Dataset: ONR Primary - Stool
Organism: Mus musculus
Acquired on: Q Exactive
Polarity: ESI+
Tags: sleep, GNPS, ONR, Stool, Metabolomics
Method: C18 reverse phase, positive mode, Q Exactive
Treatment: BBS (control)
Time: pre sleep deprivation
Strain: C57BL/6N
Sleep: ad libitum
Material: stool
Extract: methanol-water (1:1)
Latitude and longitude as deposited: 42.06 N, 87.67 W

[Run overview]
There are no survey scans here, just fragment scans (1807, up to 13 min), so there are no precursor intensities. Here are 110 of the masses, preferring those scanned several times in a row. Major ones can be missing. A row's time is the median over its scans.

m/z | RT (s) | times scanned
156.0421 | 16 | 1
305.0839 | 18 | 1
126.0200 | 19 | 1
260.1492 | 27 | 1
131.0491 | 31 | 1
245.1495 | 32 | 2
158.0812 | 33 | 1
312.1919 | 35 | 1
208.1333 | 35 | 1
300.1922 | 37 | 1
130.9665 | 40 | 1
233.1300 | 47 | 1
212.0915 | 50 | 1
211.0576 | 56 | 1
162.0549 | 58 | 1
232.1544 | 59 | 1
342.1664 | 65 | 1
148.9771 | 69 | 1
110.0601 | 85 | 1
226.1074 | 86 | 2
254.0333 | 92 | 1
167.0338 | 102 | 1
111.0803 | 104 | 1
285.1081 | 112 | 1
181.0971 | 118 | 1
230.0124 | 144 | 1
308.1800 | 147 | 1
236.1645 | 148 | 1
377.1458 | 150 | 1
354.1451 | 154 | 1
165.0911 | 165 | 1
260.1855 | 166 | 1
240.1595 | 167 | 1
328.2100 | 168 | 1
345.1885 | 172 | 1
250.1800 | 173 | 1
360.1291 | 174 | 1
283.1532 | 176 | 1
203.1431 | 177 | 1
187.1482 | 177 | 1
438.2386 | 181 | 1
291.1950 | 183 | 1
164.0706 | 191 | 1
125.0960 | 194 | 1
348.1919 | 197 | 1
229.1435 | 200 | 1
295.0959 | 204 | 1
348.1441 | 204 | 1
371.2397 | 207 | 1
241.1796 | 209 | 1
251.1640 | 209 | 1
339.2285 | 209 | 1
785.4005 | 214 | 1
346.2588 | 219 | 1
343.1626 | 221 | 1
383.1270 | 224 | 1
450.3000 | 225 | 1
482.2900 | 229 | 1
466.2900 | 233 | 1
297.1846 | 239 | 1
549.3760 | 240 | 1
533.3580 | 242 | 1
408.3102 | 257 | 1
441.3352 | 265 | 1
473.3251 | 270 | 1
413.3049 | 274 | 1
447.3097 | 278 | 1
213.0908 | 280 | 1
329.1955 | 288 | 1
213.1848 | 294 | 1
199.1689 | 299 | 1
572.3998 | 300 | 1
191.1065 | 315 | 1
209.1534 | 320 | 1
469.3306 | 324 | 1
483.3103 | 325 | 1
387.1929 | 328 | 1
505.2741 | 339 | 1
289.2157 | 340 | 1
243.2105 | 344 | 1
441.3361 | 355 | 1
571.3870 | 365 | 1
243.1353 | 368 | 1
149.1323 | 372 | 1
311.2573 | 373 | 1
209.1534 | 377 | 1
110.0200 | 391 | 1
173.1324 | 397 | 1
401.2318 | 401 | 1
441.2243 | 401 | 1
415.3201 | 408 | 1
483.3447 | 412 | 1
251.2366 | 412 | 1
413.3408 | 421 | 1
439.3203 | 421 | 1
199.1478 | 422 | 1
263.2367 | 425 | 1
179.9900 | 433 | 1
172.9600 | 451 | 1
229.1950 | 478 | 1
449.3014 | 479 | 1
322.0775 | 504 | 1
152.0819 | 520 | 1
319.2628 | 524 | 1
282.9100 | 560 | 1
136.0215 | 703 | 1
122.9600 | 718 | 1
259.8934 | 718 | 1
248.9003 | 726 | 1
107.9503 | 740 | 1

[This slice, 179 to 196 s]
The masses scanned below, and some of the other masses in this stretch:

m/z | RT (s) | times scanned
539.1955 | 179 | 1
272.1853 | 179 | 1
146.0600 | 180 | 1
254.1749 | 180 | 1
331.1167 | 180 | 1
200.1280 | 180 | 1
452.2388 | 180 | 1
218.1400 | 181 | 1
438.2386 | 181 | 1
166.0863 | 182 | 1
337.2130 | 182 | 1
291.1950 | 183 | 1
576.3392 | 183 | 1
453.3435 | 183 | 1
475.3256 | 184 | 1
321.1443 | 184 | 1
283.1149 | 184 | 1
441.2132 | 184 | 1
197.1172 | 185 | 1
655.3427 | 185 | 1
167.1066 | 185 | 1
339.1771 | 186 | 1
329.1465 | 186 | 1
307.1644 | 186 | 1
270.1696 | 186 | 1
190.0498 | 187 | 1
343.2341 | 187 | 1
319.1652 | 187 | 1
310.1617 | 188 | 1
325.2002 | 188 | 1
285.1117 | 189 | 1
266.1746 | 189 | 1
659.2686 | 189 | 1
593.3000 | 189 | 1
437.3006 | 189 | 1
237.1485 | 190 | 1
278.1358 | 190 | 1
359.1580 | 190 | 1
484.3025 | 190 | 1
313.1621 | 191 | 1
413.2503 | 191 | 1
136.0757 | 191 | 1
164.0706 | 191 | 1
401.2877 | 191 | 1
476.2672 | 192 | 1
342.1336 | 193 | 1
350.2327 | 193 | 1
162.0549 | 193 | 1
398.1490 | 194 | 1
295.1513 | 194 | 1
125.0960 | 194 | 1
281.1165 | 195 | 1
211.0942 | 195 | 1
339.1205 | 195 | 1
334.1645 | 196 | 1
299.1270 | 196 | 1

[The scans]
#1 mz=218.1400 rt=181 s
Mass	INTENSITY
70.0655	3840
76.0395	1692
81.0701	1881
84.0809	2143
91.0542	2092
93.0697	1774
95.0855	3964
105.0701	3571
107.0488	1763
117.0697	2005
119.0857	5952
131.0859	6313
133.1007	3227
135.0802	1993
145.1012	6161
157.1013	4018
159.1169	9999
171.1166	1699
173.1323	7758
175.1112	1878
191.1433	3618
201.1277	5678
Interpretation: By mass alone: 173.1323 C13H17+, 171.1166 C13H15+, 159.1169 C12H15+, 157.1013 C12H13+, 145.1012 C11H13+, 95.0855 C7H11+, 84.0809 C5H10N+, 81.0701 C6H9+, 76.0395 C2H6NO2+, 70.0655 C4H8N+.

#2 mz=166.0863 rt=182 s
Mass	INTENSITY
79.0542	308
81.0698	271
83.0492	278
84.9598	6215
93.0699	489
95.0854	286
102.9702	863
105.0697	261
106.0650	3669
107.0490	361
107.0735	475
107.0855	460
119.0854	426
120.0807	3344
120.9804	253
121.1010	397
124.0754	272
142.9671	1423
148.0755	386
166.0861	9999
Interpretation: C9H12NO2+; most likely C9H11NO2 as [M+H]+. No structure assigned.

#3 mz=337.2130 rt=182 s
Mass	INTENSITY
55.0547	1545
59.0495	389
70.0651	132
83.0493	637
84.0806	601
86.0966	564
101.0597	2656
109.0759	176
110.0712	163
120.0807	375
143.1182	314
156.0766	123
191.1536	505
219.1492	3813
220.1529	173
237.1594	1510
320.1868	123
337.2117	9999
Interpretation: Ion formula probably C18H29N2O4+. This scan alone may not settle the call.
Annotated peaks: 337.2117 precursor | 237.1594 C13H21N2O2+ | 219.1492 C13H19N2O+ | 191.1536 C12H19N2+ | 143.1182 C7H15N2O+ | 120.0807 C8H10N+ | 109.0759 C6H9N2+ | 101.0597 C5H9O2+ | 86.0966 C5H12N+ | 84.0806 C5H10N+ | 83.0493 C5H7O+ | 59.0495 C3H7O+ | 55.0547 C4H7+

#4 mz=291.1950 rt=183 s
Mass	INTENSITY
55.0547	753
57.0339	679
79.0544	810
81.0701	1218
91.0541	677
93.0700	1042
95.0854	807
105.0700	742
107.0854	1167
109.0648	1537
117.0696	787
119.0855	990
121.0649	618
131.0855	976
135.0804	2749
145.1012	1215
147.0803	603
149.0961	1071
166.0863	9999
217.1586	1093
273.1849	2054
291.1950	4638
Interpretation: Composition C18H27O3+; not identified further.
Annotated peaks: 291.1950 precursor | 273.1849 C18H25O2+ (loss of H2O) | 217.1586 C15H21O+ (loss of C3H6O2) | 149.0961 C10H13O+ | 147.0803 C10H11O+ | 145.1012 C11H13+ | 135.0804 C9H11O+ | 131.0855 C10H11+ | 121.0649 C8H9O+ | 119.0855 C9H11+ | 117.0696 C9H9+ | 109.0648 C7H9O+ | 107.0854 C8H11+ | 105.0700 C8H9+ | 95.0854 C7H11+ | 93.0700 C7H9+ | 91.0541 C7H7+ | 81.0701 C6H9+ | 79.0544 C6H7+ | 57.0339 C3H5O+ | 55.0547 C4H7+

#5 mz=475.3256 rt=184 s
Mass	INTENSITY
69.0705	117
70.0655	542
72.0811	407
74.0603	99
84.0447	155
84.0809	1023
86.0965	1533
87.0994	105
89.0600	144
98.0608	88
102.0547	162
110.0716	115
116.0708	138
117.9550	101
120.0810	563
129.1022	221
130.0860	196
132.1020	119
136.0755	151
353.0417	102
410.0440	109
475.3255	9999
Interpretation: Tentatively O=C1CCCCC(=O)NCCCCCCNC(=O)CCCCC(=O)NCCCCCCN1 (C24H44N4O4, [M+Na]+). Likely class: Lactams. Another ion of the same compound would help confirm this.
Annotated peaks: 475.3255 precursor | 136.0755 C8H10NO+ | 132.1020 C6H14NO2+ | 130.0860 C6H12NO2+ | 129.1022 C6H13N2O+ | 120.0810 C8H10N+ | 116.0708 C5H10NO2+ | 110.0716 C5H8N3+ | 102.0547 C4H8NO2+ | 98.0608 C5H8NO+ | 86.0965 C5H12N+ | 84.0809 C5H10N+ | 84.0447 C4H6NO+ | 74.0603 C3H8NO+ | 72.0811 C4H10N+ | 70.0655 C4H8N+ | 69.0705 C5H9+

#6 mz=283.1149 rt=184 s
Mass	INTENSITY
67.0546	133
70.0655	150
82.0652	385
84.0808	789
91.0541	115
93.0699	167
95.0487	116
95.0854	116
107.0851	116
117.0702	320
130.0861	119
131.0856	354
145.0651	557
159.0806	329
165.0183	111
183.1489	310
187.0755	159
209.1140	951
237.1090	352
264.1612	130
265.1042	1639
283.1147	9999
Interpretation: Precursor loses H2O to 265.1042, CH2O2 to 237.1090, C2H2O3 to 209.1140. By mass alone: 131.0856 C10H11+, 130.0861 C6H12NO2+, 117.0702 C9H9+, 107.0851 C8H11+, 95.0854 C7H11+, 93.0699 C7H9+, 91.0541 C7H7+, 84.0808 C5H10N+, 82.0652 C5H8N+, 70.0655 C4H8N+, 67.0546 C5H7+.

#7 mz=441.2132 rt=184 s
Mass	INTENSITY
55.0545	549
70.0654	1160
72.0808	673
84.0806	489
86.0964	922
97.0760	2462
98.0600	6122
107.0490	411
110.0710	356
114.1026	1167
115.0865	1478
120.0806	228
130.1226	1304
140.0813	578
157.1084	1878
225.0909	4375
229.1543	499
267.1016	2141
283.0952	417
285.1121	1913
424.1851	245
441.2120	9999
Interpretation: C23H29N4O5+; most likely C23H28N4O5 as [M+H]+. No structure assigned.
Ranked candidates for C23H28N4O5 [M+H]+: N=C(N)NCCCCNC(=O)C1c2cc(CCC(=O)O)ccc2OC1c1ccc(O)cc1 (in silico) 13% | N=C(N)NCCCCNC(=O)C1C(c2ccc(O)cc2)C(C(=O)O)C1c1ccc(O)cc1 (in silico) 3% | something else 84%
Annotated peaks: 441.2120 precursor | 285.1121 C17H17O4+ | 267.1016 C17H15O3+ | 229.1543 C11H21N2O3+ | 225.0909 C15H13O2+ | 157.1084 C6H13N4O+ | 140.0813 C6H10N3O+ | 130.1226 C7H16NO+ | 115.0865 C5H11N2O+ | 114.1026 C5H12N3+ | 110.0710 C5H8N3+ | 107.0490 C7H7O+ | 98.0600 C5H8NO+ | 97.0760 C5H9N2+ | 86.0964 C5H12N+ | 84.0806 C5H10N+ | 72.0808 C4H10N+ | 70.0654 C4H8N+ | 55.0545 C4H7+

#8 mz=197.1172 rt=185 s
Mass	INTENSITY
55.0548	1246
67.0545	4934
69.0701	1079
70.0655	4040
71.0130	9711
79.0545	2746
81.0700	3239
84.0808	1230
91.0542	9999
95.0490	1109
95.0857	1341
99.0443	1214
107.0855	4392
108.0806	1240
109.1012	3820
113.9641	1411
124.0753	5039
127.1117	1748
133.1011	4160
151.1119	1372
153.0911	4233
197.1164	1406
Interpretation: Precursor loses CH2O2 to 151.1119, CH2O2 + H2O to 133.1011. By mass alone: 151.1119 C10H15O+, 133.1011 C10H13+, 127.1117 C8H15O+, 109.1012 C8H13+, 107.0855 C8H11+, 99.0443 C5H7O2+, 95.0857 C7H11+, 95.0490 C6H7O+, 91.0542 C7H7+, 81.0700 C6H9+, 79.0545 C6H7+, 71.0130 C3H3O2+, 69.0701 C5H9+, 67.0545 C5H7+, 55.0548 C4H7+.

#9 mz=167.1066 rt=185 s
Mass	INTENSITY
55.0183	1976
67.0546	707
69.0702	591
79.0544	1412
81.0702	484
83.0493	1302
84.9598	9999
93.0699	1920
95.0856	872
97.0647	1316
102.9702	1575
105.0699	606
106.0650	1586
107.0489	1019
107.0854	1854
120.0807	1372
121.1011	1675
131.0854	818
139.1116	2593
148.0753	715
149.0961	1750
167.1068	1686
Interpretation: Precursor loses H2O to 149.0961, CO to 139.1116, CH2O2 to 121.1011, C2H4O2 to 107.0854. By mass alone: 149.0961 C10H13O+, 139.1116 C9H15O+, 121.1011 C9H13+, 120.0807 C8H10N+, 107.0854 C8H11+, 106.0650 C7H8N+, 105.0699 C8H9+, 97.0647 C6H9O+, 95.0856 C7H11+, 93.0699 C7H9+, 83.0493 C5H7O+, 79.0544 C6H7+, 69.0702 C5H9+, 67.0546 C5H7+, 55.0183 C3H3O+.

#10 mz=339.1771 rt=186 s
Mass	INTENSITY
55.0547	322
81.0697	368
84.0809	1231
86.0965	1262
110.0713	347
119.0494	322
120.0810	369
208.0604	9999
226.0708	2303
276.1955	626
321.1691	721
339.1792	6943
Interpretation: By mass alone: 86.0965 C5H12N+, 84.0809 C5H10N+.

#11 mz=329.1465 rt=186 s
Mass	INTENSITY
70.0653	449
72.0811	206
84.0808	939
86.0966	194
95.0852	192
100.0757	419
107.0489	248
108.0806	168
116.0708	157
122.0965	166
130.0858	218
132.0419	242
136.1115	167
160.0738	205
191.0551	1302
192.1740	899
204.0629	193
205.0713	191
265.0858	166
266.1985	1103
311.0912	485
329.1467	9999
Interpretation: Ion formula probably C16H22N2NaO4+. Another ion of the same compound would help confirm this.
Annotated peaks: 329.1467 precursor | 205.0713 C9H12NNaO3+• | 204.0629 C9H11NNaO3+ | 192.1740 C13H22N+ | 191.0551 C8H10NNaO3+• | 160.0738 C8H11NNaO+ | 136.1115 C9H14N+ | 132.0419 C6H7NNaO+ | 130.0858 C6H12NO2+ | 122.0965 C8H12N+ | 116.0708 C5H10NO2+ | 108.0806 C7H10N+ | 107.0489 C7H7O+ | 100.0757 C5H10NO+ | 95.0852 C7H11+ | 86.0966 C5H12N+ | 84.0808 C5H10N+ | 72.0811 C4H10N+ | 70.0653 C4H8N+

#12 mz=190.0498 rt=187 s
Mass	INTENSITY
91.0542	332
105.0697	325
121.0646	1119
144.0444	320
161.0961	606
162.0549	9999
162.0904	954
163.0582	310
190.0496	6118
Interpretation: Tentatively Kynurenic acid, O=C(O)c1cc(=O)c2ccccc2[nH]1 or a related isomer (C10H7NO3, [M+H]+). Likely class: Quinolines and derivatives.
Ranked candidates for C10H7NO3 [M+H]+: Kynurenic acid, O=C(O)c1cc(=O)c2ccccc2[nH]1 32% | 8-hydroxy-2-quinolinecarboxylic acid, O=C(O)c1ccc2cccc(O)c2n1 7% | something else 61%
Annotated peaks: 190.0496 precursor | 162.0549 C9H8NO2+ (loss of CO)

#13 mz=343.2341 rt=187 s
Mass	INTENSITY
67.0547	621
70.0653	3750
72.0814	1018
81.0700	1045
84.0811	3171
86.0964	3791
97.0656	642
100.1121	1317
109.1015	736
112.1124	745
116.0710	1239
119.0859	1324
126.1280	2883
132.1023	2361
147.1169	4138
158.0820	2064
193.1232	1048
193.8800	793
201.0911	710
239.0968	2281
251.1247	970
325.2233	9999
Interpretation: Ion formula probably C16H31N4O4+.
Ranked candidates for C16H30N4O4 [M+H]+: prolylvalyllysine, CC(C)C(NC(=O)C1CCCN1)C(=O)NC(CCCCN)C(=O)O 4% | CC=C(NC(=O)C(N)CC(C)C)C(=O)NC(CCCCN)C(=O)O (in silico) 4% | CC=C(NC(=O)C(N)C(C)CC)C(=O)NC(CCCCN)C(=O)O (in silico) 3% | something else 89%
Annotated peaks: 325.2233 C16H29N4O3+ (loss of H2O) | 193.1232 C12H17O2+ | 158.0820 C7H12NO3+ | 147.1169 C11H15+ | 132.1023 C6H14NO2+ | 126.1280 C8H16N+ | 119.0859 C9H11+ | 116.0710 C5H10NO2+ | 112.1124 C7H14N+ | 109.1015 C8H13+ | 100.1121 C6H14N+ | 97.0656 C6H9O+ | 86.0964 C5H12N+ | 84.0811 C5H10N+ | 81.0700 C6H9+ | 72.0814 C4H10N+ | 70.0653 C4H8N+ | 67.0547 C5H7+

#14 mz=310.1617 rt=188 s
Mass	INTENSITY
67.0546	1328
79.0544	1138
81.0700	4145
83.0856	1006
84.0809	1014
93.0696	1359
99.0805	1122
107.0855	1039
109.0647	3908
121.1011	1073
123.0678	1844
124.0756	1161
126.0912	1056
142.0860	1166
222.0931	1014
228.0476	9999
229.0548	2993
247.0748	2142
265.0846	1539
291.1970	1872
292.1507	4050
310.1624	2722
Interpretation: C14H25NNaO5+; most likely C14H25NO5 as [M+Na]+. No structure assigned. Another ion of the same compound would help confirm this.
Annotated peaks: 310.1624 precursor | 292.1507 C14H23NNaO4+ (loss of H2O) | 142.0860 C7H12NO2+ | 126.0912 C7H12NO+ | 124.0756 C7H10NO+ | 123.0678 C7H9NO+• | 121.1011 C9H13+ | 109.0647 C7H9O+ | 107.0855 C8H11+ | 99.0805 C6H11O+ | 93.0696 C7H9+ | 84.0809 C5H10N+ | 83.0856 C6H11+ | 81.0700 C6H9+ | 79.0544 C6H7+ | 67.0546 C5H7+

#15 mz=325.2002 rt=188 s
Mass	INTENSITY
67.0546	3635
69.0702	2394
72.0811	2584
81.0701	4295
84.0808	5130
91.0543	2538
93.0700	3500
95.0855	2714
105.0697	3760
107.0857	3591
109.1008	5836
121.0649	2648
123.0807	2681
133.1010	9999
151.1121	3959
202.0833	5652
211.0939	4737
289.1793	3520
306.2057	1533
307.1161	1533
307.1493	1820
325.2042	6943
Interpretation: Precursor loses 2 H2O to 289.1793. By mass alone: 151.1121 C10H15O+, 133.1010 C10H13+, 123.0807 C8H11O+, 121.0649 C8H9O+, 109.1008 C8H13+, 107.0857 C8H11+, 105.0697 C8H9+, 95.0855 C7H11+, 93.0700 C7H9+, 91.0543 C7H7+, 84.0808 C5H10N+, 81.0701 C6H9+, 72.0811 C4H10N+, 69.0702 C5H9+, 67.0546 C5H7+.

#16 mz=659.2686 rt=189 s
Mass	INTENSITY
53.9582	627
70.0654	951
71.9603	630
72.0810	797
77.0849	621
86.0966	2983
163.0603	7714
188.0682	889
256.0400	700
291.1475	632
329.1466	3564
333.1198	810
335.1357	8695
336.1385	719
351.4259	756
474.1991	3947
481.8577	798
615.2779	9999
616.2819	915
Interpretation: Ion formula probably C33H40N4NaO9+. Likely class: Tetrapyrroles and derivatives.
Annotated peaks: 615.2779 C32H40N4NaO7+ (loss of CO2) | 474.1991 C25H29N3NaO5+ | 291.1475 C17H20N2NaO+ | 188.0682 C9H11NNaO2+ | 163.0603 C6H11O5+ | 86.0966 C5H12N+ | 72.0810 C4H10N+ | 70.0654 C4H8N+

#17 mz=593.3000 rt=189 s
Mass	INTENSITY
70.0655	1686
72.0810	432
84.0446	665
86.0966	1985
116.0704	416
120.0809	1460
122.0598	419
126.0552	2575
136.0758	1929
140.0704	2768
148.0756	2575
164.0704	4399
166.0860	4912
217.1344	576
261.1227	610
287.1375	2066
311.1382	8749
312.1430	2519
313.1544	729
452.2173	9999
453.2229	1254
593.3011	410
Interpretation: C32H41N4O7+; most likely C32H40N4O7 as [M+H]+. No structure assigned. Likely class: Tetrapyrroles and derivatives.
Annotated peaks: 593.3011 precursor | 452.2173 C25H30N3O5+ | 313.1544 C18H21N2O3+ | 311.1382 C18H19N2O3+ | 287.1375 C13H21NO6+• | 261.1227 C14H17N2O3+ | 217.1344 C13H17N2O+ | 166.0860 C9H12NO2+ | 164.0704 C9H10NO2+ | 148.0756 C9H10NO+ | 140.0704 C7H10NO2+ | 136.0758 C8H10NO+ | 126.0552 C6H8NO2+ | 122.0598 C7H8NO+ | 120.0809 C8H10N+ | 116.0704 C5H10NO2+ | 86.0966 C5H12N+ | 84.0446 C4H6NO+ | 72.0810 C4H10N+ | 70.0655 C4H8N+

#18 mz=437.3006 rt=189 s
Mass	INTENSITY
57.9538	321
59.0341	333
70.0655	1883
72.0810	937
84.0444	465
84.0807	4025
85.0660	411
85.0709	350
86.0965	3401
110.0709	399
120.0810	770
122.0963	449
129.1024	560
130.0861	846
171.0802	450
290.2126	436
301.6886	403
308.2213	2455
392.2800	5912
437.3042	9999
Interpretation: Ranked ion formulas (unconfirmed): C24H41N2O5+, score 0.86. Under C24H41N2O5+: fragment formulas: 392.2800 C23H38NO4+, 308.2213 C18H30NO3+, 290.2126 C18H28NO2+, 171.0802 C12H11O+, 130.0861 C6H12NO2+, 129.1024 C6H13N2O+, 122.0963 C8H12N+, 120.0810 C8H10N+, 86.0965 C5H12N+, 84.0807 C5H10N+, 84.0444 C4H6NO+, 72.0810 C4H10N+, 70.0655 C4H8N+. Precursor loses CH3NO to 392.2800.

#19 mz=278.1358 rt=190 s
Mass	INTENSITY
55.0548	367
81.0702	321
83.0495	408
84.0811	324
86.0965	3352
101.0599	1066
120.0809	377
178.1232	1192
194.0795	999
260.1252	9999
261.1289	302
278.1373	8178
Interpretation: C13H21NNaO4+; most likely C13H21NO4 as [M+Na]+. No structure assigned.
Annotated peaks: 278.1373 precursor | 260.1252 C13H19NNaO3+ (loss of H2O) | 194.0795 C8H13NNaO3+ (loss of C5H8O) | 178.1232 C11H16NO+ | 101.0599 C5H9O2+ | 86.0965 C5H12N+ | 83.0495 C5H7O+

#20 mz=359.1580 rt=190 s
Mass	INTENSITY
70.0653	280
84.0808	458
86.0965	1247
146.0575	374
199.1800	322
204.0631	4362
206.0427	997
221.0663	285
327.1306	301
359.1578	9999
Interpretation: Ion formula probably C17H24N2NaO5+.
Annotated peaks: 359.1578 precursor | 327.1306 C16H20N2NaO4+ (loss of CH4O) | 206.0427 C8H9NNaO4+ | 204.0631 C9H11NNaO3+ | 146.0575 C7H9NNaO+ | 86.0965 C5H12N+ | 84.0808 C5H10N+ | 70.0653 C4H8N+

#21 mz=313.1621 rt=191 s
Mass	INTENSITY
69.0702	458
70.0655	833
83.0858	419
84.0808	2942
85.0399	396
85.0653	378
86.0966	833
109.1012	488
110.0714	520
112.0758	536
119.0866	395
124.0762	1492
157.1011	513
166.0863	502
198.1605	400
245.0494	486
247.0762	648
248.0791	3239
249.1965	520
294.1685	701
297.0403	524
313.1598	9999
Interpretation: By mass alone: 157.1011 C12H13+, 124.0762 C7H10NO+, 112.0758 C6H10NO+, 110.0714 C5H8N3+, 109.1012 C8H13+, 86.0966 C5H12N+, 85.0653 C5H9O+, 85.0399 C3H5N2O+, 84.0808 C5H10N+, 83.0858 C6H11+, 70.0655 C4H8N+, 69.0702 C5H9+.

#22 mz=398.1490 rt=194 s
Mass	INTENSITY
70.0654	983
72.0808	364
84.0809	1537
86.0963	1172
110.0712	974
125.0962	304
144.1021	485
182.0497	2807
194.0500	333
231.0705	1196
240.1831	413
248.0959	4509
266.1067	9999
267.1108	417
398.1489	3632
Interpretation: Tentatively 2-Methylthioribosyl-trans-zeatin, CSc1nc(NCC=C(C)CO)c2ncn(C3OC(CO)C(O)C3O)c2n1 (C16H23N5O5S, [M+H]+).
Ranked candidates for C16H23N5O5S [M+H]+: 2-Methylthioribosyl-trans-zeatin, CSc1nc(NCC=C(C)CO)c2ncn(C3OC(CO)C(O)C3O)c2n1 67% | something else 33%
Annotated peaks: 398.1489 precursor | 266.1067 C11H16N5OS+ | 231.0705 C11H11N4S+ | 182.0497 C6H8N5S+ | 144.1021 C7H14NO2+ | 110.0712 C5H8N3+ | 86.0963 C5H12N+ | 84.0809 C5H10N+ | 70.0654 C4H8N+

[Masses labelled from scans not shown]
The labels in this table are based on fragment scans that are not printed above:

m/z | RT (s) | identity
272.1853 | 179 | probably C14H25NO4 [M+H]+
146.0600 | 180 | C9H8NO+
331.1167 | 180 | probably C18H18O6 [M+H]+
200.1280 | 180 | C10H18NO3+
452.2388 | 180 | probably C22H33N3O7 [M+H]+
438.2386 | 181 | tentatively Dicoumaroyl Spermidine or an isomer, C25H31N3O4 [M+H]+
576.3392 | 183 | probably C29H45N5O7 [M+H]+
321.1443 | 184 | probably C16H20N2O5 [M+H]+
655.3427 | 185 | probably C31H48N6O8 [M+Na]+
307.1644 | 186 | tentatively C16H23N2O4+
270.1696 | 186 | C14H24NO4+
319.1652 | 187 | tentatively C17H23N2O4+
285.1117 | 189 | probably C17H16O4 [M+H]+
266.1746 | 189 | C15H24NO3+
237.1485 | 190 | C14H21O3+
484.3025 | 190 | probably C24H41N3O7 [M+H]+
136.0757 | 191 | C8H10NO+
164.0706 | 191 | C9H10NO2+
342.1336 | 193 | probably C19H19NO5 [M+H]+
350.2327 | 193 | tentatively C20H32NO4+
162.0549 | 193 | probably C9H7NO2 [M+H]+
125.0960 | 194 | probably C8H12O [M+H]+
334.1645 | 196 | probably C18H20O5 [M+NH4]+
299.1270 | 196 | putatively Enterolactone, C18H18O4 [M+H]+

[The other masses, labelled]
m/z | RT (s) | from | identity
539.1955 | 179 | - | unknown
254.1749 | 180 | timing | probably [M+H-H2O]+ of the molecule that gives 272.1853 (C14H25NO4)
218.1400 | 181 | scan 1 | unknown
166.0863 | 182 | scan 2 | probably C9H11NO2 [M+H]+
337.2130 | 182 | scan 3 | tentatively C18H29N2O4+
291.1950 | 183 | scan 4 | C18H27O3+
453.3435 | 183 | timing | probably [M+H]+ of the molecule that gives 475.3256 (tentatively O=C1CCCCC(=O)NCCCCCCNC(=O)CCCCC(=O)NCCCCCCN1), usually a lab contaminant
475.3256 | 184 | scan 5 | tentatively O=C1CCCCC(=O)NCCCCCCNC(=O)CCCCC(=O)NCCCCCCN1, C24H44N4O4 [M+Na]+, usually a lab contaminant
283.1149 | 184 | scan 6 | unknown
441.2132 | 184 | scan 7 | probably C23H28N4O5 [M+H]+
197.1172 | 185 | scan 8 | unknown
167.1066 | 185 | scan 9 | unknown
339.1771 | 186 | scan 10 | unknown
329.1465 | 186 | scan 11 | tentatively C16H22N2NaO4+
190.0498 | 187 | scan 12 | tentatively Kynurenic acid or an isomer, C10H7NO3 [M+H]+
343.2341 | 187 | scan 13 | tentatively C16H31N4O4+
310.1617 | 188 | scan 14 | probably C14H25NO5 [M+Na]+
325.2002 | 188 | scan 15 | unknown
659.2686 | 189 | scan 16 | tentatively C33H40N4NaO9+
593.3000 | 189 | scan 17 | probably C32H40N4O7 [M+H]+
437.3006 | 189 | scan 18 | unknown
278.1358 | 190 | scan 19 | probably C13H21NO4 [M+Na]+
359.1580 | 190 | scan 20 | tentatively C17H24N2NaO5+
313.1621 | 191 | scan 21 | unknown
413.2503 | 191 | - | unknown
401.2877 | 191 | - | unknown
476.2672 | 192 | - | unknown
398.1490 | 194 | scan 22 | tentatively 2-Methylthioribosyl-trans-zeatin, C16H23N5O5S [M+H]+
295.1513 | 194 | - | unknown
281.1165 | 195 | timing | probably [M+H-H2O]+ of the molecule that gives 299.1270 (putatively Enterolactone)
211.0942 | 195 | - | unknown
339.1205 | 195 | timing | probably [M+Na]+ of the molecule that gives 334.1645 (C18H20O5)

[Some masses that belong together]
- At 179 s, 2 masses probably come from one molecule, C14H25NO4: 272.1853 [M+H]+ and 254.1749 [M+H-H2O]+.
- At 184 s, 2 masses probably come from one molecule, tentatively O=C1CCCCC(=O)NCCCCCCNC(=O)CCCCC(=O)NCCCCCCN1 (C24H44N4O4), usually a lab contaminant: 475.3256 [M+Na]+ and 453.3435 [M+H]+.
- At 196 s, 2 masses probably come from one molecule, C18H20O5: 334.1645 [M+NH4]+ and 339.1205 [M+Na]+.
- At 196 s, 2 masses probably come from one molecule, putatively Enterolactone (C18H18O4): 299.1270 [M+H]+ and 281.1165 [M+H-H2O]+.